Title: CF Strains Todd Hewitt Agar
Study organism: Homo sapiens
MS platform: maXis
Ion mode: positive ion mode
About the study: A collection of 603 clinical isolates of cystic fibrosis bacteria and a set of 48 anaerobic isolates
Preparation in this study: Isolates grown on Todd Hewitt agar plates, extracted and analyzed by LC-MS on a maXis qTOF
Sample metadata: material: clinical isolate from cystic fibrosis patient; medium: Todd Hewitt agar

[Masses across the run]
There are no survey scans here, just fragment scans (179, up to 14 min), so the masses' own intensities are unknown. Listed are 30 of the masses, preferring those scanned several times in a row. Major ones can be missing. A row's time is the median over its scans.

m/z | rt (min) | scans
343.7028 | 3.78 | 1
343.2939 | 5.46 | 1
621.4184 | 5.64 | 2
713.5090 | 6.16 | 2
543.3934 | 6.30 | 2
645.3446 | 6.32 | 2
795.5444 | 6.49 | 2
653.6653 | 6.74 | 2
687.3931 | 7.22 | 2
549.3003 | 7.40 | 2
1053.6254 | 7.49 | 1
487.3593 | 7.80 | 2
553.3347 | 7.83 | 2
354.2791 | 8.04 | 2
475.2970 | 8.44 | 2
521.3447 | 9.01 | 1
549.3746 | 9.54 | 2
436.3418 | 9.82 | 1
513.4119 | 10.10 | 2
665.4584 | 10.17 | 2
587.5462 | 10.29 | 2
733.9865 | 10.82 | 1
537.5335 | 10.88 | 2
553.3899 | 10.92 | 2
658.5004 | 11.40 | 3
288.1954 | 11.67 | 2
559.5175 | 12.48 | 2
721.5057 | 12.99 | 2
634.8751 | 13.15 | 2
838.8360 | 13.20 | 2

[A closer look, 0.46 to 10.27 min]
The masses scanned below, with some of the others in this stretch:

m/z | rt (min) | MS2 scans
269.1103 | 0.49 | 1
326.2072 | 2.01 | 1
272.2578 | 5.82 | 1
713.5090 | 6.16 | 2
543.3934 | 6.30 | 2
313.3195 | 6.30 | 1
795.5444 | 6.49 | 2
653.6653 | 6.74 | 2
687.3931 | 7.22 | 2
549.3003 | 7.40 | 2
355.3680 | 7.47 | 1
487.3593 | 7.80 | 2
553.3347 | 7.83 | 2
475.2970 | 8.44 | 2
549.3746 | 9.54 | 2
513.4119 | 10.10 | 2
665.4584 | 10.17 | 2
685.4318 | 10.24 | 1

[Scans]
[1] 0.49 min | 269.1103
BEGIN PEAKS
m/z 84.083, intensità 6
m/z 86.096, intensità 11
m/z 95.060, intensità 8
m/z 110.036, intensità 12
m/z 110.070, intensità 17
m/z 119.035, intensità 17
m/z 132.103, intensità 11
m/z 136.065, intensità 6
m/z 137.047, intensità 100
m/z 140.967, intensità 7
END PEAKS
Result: Fragments with one fitting formula: 132.103 C6H14NO2+, 95.060 C5H7N2+, 86.096 C5H12N+.

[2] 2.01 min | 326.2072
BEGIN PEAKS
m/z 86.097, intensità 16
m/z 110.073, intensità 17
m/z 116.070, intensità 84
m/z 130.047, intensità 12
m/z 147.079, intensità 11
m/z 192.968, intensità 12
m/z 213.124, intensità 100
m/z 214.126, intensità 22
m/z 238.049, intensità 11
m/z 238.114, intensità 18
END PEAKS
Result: Best ion formula, uncertain: C16H28N3O4+.
Peak assignments: 213.124: C10H17N2O3+ (loss of C6H11NO); 116.070: C5H10NO2+; 86.097: C5H12N+
Candidates for C16H27N3O4 [M+H]+, with the chance of each: 0.30 Ile-Pro-Pro, CCC(C)C(N)C(=O)N1CCCC1C(=O)N1CCCC1C(=O)O; 0.16 Leu-Pro-Pro, CC(C)CC(N)C(=O)N1CCCC1C(=O)N1CCCC1C(=O)O; 0.54 none of these

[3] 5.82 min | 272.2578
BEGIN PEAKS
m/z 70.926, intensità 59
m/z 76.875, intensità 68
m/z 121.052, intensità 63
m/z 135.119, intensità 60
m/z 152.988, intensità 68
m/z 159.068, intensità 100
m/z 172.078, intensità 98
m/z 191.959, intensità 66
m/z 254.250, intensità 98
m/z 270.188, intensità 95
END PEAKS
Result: Best ion formula, uncertain: C16H34NO2+. Some main peaks are unassigned, so the spectrum may be mixed.

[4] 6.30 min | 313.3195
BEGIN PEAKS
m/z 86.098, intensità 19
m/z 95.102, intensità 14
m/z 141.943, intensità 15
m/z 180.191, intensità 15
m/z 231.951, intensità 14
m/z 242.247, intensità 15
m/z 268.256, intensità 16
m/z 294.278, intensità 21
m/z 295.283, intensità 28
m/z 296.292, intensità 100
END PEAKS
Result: Ranked ion formulas (unconfirmed): C19H41N2O+, score 0.52. Top candidate: [M+H]+ of C19H40N2O. If C19H41N2O+: assigned product ions: 296.292 C19H38NO+, 242.247 C15H32NO+. Mass differences fit NH3 to 296.292.

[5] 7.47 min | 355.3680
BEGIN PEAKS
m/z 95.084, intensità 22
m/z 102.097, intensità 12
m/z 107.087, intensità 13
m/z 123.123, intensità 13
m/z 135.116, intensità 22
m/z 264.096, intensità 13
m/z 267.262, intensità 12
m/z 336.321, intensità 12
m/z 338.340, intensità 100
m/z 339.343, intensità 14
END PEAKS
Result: Likely formula C22H46N2O ([M+H]+, ion C22H47N2O+).

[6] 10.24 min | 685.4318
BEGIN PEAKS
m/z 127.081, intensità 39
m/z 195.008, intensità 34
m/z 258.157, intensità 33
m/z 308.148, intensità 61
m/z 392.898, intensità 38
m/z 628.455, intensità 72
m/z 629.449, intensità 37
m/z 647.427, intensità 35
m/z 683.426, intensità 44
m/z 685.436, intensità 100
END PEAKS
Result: Best ion formula, uncertain: C42H63NaO4P+. Another ion of the same compound would help confirm this.

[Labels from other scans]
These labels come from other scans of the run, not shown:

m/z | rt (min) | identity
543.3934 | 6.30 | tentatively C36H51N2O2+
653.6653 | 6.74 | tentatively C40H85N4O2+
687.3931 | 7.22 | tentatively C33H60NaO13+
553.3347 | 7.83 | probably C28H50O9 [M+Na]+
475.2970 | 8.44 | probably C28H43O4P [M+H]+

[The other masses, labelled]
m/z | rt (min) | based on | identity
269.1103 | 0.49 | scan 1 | unknown
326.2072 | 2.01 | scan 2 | tentatively C16H28N3O4+
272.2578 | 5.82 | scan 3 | tentatively C16H34NO2+ (the spectrum may be mixed)
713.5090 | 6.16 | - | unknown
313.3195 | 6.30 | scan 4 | unknown
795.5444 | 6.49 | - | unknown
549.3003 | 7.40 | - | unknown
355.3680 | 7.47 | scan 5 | probably C22H46N2O [M+H]+
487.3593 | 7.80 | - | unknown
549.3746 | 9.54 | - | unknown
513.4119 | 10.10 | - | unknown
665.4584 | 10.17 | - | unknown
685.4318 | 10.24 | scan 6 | tentatively C42H63NaO4P+